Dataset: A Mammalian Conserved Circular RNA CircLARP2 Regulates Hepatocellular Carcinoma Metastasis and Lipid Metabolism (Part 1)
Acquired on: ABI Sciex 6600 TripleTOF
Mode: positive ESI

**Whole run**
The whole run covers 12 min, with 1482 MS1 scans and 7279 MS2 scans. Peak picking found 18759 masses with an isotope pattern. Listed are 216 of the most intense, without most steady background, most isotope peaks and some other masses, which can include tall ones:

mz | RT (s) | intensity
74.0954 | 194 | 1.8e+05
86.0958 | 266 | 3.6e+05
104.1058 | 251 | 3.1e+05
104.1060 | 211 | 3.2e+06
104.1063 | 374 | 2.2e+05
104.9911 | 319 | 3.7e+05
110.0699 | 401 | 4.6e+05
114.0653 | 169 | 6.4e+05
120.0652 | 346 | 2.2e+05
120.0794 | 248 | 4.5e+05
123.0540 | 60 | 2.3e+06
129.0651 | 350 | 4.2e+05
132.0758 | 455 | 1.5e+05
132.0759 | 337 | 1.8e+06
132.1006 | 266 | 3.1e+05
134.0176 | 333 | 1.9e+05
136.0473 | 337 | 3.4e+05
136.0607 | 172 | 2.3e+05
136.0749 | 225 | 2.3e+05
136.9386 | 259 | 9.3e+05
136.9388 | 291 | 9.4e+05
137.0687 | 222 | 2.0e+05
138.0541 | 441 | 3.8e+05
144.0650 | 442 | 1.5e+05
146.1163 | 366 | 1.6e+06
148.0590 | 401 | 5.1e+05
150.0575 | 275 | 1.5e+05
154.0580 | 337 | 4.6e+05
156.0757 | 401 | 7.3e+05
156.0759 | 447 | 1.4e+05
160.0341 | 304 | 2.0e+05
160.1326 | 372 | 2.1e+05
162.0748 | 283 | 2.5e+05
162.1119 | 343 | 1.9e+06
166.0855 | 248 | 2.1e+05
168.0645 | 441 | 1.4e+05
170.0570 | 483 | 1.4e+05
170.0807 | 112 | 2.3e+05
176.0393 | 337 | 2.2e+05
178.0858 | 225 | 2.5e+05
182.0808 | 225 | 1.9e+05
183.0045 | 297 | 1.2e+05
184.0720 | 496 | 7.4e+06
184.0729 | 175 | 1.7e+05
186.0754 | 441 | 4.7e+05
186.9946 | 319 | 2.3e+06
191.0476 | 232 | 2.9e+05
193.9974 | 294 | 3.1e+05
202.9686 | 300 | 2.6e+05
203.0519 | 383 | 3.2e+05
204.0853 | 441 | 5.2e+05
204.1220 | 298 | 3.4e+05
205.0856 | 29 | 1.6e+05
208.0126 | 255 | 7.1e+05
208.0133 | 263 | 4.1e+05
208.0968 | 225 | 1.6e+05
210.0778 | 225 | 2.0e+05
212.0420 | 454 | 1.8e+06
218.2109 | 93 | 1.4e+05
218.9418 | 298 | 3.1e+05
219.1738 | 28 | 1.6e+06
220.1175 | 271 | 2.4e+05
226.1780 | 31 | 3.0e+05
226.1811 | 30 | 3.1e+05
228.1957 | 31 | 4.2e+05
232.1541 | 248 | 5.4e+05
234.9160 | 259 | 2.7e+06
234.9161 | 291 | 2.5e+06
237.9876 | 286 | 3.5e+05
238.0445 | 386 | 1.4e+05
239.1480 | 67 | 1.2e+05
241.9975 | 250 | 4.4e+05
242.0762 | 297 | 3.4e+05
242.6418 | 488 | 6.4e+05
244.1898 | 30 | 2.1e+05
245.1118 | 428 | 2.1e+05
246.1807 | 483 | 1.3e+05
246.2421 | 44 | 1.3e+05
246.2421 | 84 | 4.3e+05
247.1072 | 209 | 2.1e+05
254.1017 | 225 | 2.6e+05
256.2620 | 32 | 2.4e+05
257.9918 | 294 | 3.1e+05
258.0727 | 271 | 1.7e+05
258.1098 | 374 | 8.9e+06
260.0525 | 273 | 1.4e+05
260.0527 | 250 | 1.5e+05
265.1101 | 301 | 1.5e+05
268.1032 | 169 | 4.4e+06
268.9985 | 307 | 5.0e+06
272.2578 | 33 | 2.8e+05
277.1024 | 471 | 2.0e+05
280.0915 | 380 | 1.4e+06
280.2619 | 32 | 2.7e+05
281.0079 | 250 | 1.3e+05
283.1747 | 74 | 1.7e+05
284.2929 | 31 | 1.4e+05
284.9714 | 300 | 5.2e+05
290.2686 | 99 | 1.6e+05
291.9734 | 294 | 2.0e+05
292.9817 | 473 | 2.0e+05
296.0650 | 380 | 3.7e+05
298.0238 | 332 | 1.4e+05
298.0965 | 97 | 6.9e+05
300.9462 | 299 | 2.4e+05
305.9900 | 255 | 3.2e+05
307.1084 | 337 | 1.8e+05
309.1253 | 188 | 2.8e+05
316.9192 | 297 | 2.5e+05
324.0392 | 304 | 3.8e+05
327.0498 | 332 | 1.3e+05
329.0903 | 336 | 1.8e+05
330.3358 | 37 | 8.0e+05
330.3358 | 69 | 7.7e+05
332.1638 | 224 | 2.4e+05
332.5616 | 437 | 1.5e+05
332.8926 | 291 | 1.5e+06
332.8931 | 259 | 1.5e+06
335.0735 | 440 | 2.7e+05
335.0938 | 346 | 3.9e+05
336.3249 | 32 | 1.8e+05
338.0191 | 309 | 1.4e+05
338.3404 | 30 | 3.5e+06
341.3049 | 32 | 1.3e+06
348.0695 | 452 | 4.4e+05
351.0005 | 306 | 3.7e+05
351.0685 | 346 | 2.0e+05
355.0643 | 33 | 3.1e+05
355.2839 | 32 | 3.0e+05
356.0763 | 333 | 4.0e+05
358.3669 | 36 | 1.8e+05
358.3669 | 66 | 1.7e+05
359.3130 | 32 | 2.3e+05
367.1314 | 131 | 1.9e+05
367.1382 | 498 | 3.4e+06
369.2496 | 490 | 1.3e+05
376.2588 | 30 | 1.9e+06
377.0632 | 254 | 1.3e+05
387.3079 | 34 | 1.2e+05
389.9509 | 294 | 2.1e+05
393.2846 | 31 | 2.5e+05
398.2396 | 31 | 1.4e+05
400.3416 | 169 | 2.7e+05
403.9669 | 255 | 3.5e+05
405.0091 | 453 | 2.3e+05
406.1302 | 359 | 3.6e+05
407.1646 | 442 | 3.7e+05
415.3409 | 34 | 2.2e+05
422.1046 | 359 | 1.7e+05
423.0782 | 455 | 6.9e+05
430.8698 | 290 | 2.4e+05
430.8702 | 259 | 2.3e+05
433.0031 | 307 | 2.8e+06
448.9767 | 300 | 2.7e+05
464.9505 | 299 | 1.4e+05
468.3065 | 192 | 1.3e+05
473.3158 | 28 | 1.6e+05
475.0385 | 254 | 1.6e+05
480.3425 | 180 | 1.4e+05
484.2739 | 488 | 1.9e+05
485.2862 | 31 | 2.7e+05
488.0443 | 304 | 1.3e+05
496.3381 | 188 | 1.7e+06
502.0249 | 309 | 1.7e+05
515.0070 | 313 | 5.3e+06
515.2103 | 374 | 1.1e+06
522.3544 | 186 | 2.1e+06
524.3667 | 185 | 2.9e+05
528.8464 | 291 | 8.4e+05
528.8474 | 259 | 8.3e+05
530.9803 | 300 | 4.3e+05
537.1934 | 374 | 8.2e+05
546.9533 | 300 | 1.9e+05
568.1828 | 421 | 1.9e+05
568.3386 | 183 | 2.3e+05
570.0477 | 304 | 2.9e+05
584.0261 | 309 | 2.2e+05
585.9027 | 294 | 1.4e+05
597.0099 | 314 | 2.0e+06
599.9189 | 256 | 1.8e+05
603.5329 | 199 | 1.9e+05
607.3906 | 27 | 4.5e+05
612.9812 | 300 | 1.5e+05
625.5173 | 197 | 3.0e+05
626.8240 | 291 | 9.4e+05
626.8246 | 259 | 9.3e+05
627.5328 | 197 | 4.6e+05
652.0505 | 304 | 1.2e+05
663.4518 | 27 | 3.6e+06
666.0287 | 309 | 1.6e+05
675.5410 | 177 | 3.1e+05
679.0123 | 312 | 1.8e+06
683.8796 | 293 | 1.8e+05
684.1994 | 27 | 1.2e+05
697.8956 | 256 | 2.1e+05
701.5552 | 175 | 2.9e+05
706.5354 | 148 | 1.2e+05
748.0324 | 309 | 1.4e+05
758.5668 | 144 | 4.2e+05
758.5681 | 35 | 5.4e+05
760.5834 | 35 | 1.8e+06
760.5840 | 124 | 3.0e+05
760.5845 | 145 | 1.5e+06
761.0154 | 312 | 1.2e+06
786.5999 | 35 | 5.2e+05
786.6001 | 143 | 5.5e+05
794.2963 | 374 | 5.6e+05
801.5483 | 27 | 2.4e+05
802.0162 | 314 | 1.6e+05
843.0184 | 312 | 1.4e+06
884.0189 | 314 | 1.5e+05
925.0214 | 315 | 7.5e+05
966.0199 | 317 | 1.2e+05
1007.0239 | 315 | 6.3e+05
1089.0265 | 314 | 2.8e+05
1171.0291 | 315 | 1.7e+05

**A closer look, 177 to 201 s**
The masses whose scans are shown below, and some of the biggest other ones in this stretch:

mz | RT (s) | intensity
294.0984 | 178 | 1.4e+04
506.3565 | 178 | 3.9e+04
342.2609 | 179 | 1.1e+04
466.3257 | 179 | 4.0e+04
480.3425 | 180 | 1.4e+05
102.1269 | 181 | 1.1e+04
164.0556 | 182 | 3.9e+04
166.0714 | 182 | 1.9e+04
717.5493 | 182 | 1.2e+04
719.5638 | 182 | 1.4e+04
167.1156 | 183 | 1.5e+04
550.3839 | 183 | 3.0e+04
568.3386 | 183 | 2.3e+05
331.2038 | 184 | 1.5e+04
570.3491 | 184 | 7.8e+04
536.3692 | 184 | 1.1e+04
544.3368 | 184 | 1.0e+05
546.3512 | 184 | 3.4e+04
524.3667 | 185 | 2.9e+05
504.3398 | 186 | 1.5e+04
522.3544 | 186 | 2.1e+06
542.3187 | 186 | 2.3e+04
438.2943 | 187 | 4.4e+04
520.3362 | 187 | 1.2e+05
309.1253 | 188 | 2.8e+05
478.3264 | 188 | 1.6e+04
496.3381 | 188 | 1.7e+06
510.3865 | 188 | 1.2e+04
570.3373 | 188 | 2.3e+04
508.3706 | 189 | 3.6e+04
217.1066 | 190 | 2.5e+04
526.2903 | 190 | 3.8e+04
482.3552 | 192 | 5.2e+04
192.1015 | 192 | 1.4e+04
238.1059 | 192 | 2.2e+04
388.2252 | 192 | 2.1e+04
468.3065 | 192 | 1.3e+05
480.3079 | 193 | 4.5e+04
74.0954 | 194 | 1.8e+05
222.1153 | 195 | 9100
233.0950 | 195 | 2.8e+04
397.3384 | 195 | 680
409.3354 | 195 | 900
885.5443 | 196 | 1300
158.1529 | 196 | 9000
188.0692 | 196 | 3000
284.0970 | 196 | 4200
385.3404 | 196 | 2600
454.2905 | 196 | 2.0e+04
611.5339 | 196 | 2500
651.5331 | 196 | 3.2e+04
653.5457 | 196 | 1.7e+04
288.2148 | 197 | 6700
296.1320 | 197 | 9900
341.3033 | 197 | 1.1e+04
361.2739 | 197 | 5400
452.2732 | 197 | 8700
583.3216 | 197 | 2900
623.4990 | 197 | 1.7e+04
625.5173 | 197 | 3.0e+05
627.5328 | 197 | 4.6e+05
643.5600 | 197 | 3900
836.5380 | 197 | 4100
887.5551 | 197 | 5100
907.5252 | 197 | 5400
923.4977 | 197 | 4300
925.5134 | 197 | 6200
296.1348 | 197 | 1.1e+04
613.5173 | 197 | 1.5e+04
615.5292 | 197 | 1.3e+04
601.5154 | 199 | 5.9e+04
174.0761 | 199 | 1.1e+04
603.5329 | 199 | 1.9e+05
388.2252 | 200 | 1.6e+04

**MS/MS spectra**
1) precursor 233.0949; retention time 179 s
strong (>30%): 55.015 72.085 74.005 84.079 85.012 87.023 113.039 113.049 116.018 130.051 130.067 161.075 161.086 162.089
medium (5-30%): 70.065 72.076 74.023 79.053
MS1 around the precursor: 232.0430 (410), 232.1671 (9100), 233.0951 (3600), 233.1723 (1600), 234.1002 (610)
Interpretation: C9H17N2O3S+; most likely C9H16N2O3S as [M+H]+. No structure assigned. A better scan would help confirm this.
Annotated peaks: m/z 70.065 C4H8N+; m/z 74.005 C2H4NS+; m/z 74.023 C2H4NO2+; m/z 79.053 C6H7+; m/z 84.079 C5H10N+; m/z 113.039 C9H5+; m/z 116.018 C4H6NOS+; m/z 130.051 C5H8NO3+; m/z 130.067 C6H12NS+; m/z 161.075 C6H13N2OS+ loss of C3H4O2
Ranked candidates for C9H16N2O3S [M+H]+: 0.09 CCCC1NC(C(=O)NCC(=O)O)CS1 (in silico); 0.03 CC(C)C1NC(C(=O)NCC(=O)O)CS1 (in silico); 0.88 other

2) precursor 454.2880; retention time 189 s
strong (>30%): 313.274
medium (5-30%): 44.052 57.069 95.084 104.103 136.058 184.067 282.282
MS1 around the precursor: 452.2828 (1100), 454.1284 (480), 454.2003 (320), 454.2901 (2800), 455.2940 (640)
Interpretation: Composition C21H45NO7P+; not identified further.
Annotated peaks: m/z 57.069 C4H9+; m/z 95.084 C7H11+; m/z 313.274 C19H37O3+

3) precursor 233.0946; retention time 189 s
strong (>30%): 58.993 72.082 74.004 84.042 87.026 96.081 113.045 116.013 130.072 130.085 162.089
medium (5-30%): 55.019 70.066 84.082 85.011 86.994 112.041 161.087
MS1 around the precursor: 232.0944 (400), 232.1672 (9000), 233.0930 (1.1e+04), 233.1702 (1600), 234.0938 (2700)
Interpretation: C9H17N2O3S+; most likely C9H16N2O3S as [M+H]+. No structure assigned.
Annotated peaks: m/z 70.066 C4H8N+; m/z 72.082 C4H10N+; m/z 84.082 C5H10N+; m/z 85.011 C4H5S+; m/z 87.026 C4H7S+; m/z 96.081 C6H10N+; m/z 130.085 C6H12NO2+
Ranked candidates for C9H16N2O3S [M+H]+: 0.11 CCCC1NC(C(=O)NCC(=O)O)CS1 (in silico); 0.04 CC(C)C1NC(C(=O)NCC(=O)O)CS1 (in silico); 0.85 other

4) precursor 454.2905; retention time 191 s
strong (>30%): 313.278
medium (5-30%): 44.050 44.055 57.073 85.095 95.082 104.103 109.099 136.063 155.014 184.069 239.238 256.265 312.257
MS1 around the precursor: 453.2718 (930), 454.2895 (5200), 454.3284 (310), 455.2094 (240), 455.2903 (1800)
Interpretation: Composition C21H45NO7P+; not identified further. Much of the strong signal is not assigned to this ion.

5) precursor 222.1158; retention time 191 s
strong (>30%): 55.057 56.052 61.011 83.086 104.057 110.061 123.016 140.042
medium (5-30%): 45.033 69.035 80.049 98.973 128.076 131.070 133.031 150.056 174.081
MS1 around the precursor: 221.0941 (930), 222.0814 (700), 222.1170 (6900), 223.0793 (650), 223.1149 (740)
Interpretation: Best ion formula, uncertain: C9H20NO3S+. A better scan would help confirm this. Much of the strong signal is not assigned to this ion.

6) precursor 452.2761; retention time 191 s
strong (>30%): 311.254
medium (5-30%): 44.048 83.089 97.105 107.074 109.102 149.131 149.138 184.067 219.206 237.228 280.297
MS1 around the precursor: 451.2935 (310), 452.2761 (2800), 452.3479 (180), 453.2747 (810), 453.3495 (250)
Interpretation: Lipid: LPE 16:1 (C21H42NO7P, [M+H]+). Double-bond position and branching are not determined.
Annotated peaks: m/z 109.102 C8H13+; m/z 149.131 C11H17+; m/z 280.297 C19H38N+

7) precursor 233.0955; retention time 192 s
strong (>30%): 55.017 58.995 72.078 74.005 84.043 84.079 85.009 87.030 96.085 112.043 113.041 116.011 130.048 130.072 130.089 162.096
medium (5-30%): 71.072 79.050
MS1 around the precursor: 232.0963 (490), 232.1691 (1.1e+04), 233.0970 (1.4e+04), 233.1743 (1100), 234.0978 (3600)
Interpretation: C9H17N2O3S+; most likely C9H16N2O3S as [M+H]+. No structure assigned.

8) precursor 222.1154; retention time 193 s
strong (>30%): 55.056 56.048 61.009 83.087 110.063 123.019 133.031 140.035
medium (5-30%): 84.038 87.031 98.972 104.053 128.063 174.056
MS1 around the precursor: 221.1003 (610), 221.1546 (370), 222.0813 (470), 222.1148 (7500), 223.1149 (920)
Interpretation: Best ion formula, uncertain: C9H20NO3S+. Much of the strong signal is not assigned to this ion.

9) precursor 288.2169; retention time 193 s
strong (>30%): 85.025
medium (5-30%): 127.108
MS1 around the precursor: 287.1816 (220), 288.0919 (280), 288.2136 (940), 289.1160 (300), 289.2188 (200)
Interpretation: Composition C15H30NO4+; not identified further. A better scan would help confirm this. Much of the strong signal is not assigned to this ion.

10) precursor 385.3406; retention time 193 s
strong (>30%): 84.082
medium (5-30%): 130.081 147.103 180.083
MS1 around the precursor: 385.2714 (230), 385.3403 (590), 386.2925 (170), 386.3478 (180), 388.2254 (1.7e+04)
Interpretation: Likely Lys-C16:0, CCCCCCCCCCCCCCCC(=O)NC(CCCCN)C(=O)O or a close isomer (C22H44N2O3, [M+H]+). Likely class: Carboxylic acids and derivatives. A better scan would help confirm this. The spectrum may be mixed.
Annotated peaks: m/z 84.082 C5H10N+; m/z 147.103 C7H15O3+

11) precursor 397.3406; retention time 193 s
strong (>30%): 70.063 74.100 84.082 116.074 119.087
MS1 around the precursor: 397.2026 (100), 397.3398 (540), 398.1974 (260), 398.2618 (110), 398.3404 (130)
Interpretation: Best ion formula, uncertain: C23H45N2O3+. A better scan would help confirm this. Much of the strong signal is not assigned to this ion. The spectrum may be mixed.

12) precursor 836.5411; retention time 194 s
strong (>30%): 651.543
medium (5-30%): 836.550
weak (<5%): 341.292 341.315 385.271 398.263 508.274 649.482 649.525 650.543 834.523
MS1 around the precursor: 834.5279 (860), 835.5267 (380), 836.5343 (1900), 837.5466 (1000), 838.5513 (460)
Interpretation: Best ion formula, uncertain: C46H79NO10P+.

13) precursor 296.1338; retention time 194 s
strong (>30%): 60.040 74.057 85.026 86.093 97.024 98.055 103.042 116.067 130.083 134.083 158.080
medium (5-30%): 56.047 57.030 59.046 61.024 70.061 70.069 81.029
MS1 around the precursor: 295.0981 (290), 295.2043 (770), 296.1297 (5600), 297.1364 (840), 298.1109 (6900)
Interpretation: Best ion formula, uncertain: C12H18N5O4+. The call may need more than this one scan.

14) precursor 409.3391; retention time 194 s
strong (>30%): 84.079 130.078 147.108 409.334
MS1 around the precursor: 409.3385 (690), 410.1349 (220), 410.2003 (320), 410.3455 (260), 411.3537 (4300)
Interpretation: Composition C24H45N2O3+; not identified further. A better scan would help confirm this.

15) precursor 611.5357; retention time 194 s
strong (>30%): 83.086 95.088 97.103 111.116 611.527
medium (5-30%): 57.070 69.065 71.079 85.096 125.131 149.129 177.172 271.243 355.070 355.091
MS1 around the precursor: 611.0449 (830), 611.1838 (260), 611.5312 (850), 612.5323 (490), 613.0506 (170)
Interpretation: Low-mass fragments fit 111.116 C8H15+, 83.086 C6H11+, 57.070 C4H9+. The spectrum may be mixed.

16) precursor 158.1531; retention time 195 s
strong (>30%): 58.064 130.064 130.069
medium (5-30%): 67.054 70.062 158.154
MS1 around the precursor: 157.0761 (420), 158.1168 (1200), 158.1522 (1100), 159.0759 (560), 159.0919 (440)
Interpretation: Best ion formula, uncertain: C9H20NO+. The spectrum may be mixed.
Annotated peaks: m/z 58.064 C3H8N+; m/z 67.054 C5H7+; m/z 158.154 C9H20NO+ precursor
Ranked candidates for C9H19NO [M+H]+: 0.47 2,2,6,6-Tetramethyl-4-piperidinol, CC1(C)CC(O)CC(C)(C)N1; 0.04 2-(5,5-dimethyloxan-2-yl)ethanamine, CC1(C)CCC(CCN)OC1; 0.49 other

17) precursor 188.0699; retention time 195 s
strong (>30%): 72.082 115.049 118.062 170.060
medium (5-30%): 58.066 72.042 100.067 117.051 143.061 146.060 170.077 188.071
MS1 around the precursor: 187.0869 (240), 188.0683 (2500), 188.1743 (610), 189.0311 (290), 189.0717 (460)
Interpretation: Composition C11H10NO2+; not identified further. Much of the strong signal is not assigned to this ion.

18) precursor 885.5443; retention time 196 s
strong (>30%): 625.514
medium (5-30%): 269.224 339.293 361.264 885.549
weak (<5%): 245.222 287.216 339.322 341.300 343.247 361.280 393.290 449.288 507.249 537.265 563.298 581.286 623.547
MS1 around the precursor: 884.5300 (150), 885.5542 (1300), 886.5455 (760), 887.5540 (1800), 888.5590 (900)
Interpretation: C47H82O13P+; most likely C47H81O13P as [M+H]+. No structure assigned.
Annotated peaks: m/z 269.224 C20H29+; m/z 885.549 C47H82O13P+ precursor

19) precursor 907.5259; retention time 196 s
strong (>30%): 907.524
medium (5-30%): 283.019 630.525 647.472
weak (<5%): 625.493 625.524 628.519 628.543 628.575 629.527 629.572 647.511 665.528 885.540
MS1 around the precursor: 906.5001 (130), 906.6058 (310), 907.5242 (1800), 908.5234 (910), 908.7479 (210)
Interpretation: [M+Na]+ of PI 38:5, C47H81O13P. This ion alone may not settle the call.
Annotated peaks: m/z 625.524 C36H75NaO4P+; m/z 907.524 C47H81NaO13P+ precursor

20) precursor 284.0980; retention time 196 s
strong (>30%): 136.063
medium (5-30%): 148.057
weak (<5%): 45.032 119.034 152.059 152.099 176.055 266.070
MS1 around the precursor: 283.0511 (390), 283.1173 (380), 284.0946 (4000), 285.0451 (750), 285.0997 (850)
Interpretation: C10H14N5O5+; most likely C10H13N5O5 as [M+H]+. No structure assigned.
Annotated peaks: m/z 136.063 C5H6N5+

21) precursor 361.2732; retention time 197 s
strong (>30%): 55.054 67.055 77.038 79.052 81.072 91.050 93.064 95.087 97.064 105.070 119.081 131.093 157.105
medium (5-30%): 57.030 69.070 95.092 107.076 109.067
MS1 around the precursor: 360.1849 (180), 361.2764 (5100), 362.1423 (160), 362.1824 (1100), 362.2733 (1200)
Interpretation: Composition C21H38NaO3+; not identified further. This ion alone may not settle the call.
Annotated peaks: m/z 55.054 C4H7+; m/z 67.055 C5H7+; m/z 69.070 C5H9+; m/z 77.038 C6H5+; m/z 95.087 C7H11+; m/z 97.064 C6H9O+; m/z 105.070 C8H9+

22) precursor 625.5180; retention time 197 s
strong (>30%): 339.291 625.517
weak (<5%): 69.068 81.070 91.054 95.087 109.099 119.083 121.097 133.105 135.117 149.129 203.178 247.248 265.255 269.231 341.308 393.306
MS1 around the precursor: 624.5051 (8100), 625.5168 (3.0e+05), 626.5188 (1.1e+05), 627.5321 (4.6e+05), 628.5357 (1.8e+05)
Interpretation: Composition C39H70NaO4+; not identified further. This ion alone may not settle the call.
Annotated peaks: m/z 69.068 C5H9+; m/z 81.070 C6H9+; m/z 91.054 C7H7+; m/z 95.087 C7H11+; m/z 135.117 C10H15+; m/z 339.291 C21H39O3+; m/z 341.308 C21H41O3+; m/z 625.517 C39H70NaO4+ precursor

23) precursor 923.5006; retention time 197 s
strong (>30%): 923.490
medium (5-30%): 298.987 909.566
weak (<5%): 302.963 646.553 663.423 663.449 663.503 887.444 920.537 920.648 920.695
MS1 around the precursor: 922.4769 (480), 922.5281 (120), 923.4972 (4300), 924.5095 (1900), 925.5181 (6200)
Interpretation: Comes out with scan 19, and the two masses fit one molecule, C47H81O13P, as [M+Na]+ there and [M+K]+ here. Likely the lipid PI 38:5 (C47H81O13P, [M+K]+). This ion alone may not settle the call.

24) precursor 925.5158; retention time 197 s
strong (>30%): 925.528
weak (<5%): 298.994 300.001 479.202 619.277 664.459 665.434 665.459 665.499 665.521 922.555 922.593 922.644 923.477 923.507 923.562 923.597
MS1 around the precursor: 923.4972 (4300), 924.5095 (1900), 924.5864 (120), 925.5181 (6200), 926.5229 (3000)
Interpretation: Likely the lipid PI 38:4 (C47H83O13P, [M+K]+). This ion alone may not settle the call.

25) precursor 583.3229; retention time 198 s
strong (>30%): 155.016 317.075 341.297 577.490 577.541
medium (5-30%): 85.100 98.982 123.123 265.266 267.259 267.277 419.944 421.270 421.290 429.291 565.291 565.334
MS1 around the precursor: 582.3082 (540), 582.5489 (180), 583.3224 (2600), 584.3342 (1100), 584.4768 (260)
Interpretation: Losses from the precursor: C6H10O5 to 421.270. Low-mass fragments fit 85.100 C6H13+.

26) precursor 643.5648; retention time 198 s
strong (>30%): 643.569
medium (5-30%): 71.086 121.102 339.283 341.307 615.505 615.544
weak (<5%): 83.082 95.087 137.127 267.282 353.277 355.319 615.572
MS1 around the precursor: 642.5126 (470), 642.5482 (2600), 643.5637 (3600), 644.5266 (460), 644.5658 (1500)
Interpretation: Losses from the precursor: CO to 615.572. Low-mass fragments fit 121.102 C9H13+, 95.087 C7H11+, 71.086 C5H11+.

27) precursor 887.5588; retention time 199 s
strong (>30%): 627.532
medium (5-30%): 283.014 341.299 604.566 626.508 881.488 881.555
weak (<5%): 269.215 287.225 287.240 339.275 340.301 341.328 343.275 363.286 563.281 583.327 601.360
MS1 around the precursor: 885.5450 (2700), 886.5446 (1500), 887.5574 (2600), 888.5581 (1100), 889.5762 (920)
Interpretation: Comes out with scan 24, and together they fit one molecule, C47H83O13P, as [M+K]+ there and [M+H]+ here. Tentatively the lipid PI 38:4 (C47H83O13P, [M+H]+).
Annotated peaks: m/z 283.014 C15H8O4P+; m/z 627.532 C41H71O4+

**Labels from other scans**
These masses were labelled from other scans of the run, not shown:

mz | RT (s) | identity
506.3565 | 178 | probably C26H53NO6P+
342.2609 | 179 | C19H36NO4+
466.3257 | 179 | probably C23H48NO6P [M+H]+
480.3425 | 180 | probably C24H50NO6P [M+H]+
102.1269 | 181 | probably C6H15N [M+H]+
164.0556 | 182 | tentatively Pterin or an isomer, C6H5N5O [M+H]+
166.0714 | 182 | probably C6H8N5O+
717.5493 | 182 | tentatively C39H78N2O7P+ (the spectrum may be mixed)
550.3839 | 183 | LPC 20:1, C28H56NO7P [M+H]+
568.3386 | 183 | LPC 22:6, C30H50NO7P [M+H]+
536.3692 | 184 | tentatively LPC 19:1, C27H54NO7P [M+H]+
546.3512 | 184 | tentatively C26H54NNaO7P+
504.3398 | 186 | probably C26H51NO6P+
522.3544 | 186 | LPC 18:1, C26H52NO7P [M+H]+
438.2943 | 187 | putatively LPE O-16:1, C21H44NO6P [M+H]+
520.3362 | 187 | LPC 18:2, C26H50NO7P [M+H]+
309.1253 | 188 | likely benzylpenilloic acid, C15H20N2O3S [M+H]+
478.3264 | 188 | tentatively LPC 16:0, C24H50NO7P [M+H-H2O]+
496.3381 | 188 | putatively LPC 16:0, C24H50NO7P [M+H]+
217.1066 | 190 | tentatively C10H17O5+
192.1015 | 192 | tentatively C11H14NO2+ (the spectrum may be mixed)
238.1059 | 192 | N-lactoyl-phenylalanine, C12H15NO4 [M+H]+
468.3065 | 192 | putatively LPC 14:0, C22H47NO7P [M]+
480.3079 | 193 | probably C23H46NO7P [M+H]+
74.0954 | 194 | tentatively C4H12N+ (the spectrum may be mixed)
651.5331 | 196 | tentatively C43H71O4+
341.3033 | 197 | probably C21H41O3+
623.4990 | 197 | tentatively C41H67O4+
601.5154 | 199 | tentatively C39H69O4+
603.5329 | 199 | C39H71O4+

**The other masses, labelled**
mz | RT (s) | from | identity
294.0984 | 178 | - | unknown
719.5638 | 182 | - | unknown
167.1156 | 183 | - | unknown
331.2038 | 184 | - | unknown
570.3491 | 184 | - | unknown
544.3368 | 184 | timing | probably [M+Na]+ of the molecule that gives 522.3544 (LPC 18:1)
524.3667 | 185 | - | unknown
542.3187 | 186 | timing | probably [M+Na]+ of the molecule that gives 520.3362 (LPC 18:2)
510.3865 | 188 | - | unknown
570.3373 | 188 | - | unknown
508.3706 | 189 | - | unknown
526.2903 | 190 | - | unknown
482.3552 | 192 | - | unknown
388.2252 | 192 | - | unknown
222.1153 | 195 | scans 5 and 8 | tentatively C9H20NO3S+ (the spectrum may be mixed)
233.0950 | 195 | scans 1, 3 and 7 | probably C9H16N2O3S [M+H]+
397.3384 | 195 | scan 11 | tentatively C23H45N2O3+ (the spectrum may be mixed)
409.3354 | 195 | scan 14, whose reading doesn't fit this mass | unknown
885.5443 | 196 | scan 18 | probably C47H81O13P [M+H]+
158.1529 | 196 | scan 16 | tentatively C9H20NO+ (the spectrum may be mixed)
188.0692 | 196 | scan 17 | probably C11H10NO2+ (the spectrum may be mixed)
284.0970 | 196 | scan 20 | probably C10H13N5O5 [M+H]+
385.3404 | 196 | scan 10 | likely Lys-C16:0 or an isomer, C22H44N2O3 [M+H]+ (the spectrum may be mixed)
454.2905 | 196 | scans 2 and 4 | C21H45NO7P+
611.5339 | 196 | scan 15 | unknown
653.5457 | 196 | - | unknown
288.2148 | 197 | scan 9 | probably C15H30NO4+ (the spectrum may be mixed)
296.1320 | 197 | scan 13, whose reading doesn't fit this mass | unknown
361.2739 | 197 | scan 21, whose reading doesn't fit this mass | unknown
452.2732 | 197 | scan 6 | LPE 16:1, C21H42NO7P [M+H]+
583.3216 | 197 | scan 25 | unknown
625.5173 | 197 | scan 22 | probably C39H70NaO4+
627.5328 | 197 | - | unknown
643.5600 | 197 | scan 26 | unknown
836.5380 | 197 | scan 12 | tentatively C46H79NO10P+
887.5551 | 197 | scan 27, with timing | probably [M+H]+ of the molecule that gives 925.5134 (likely PI 38:4)
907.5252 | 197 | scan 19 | likely PI 38:5, C47H81O13P [M+Na]+
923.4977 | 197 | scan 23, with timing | probably [M+K]+ of the molecule that gives 907.5252 (likely PI 38:5)
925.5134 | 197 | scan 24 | likely PI 38:4, C47H83O13P [M+K]+
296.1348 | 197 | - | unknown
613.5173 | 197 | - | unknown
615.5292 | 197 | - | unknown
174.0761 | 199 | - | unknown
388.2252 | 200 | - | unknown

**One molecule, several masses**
- At 186 s, 2 masses probably come from one molecule, LPC 18:1 (C26H52NO7P): 522.3544 [M+H]+ and 544.3368 [M+Na]+.
- At 187 s, 2 masses probably come from one molecule, LPC 18:2 (C26H50NO7P): 520.3362 [M+H]+ and 542.3187 [M+Na]+.
- At 197 s, 2 masses probably come from one molecule, likely PI 38:4 (C47H83O13P): 925.5134 [M+K]+ and 887.5551 [M+H]+.
- At 197 s, 2 masses probably come from one molecule, likely PI 38:5 (C47H81O13P): 907.5252 [M+Na]+ and 923.4977 [M+K]+.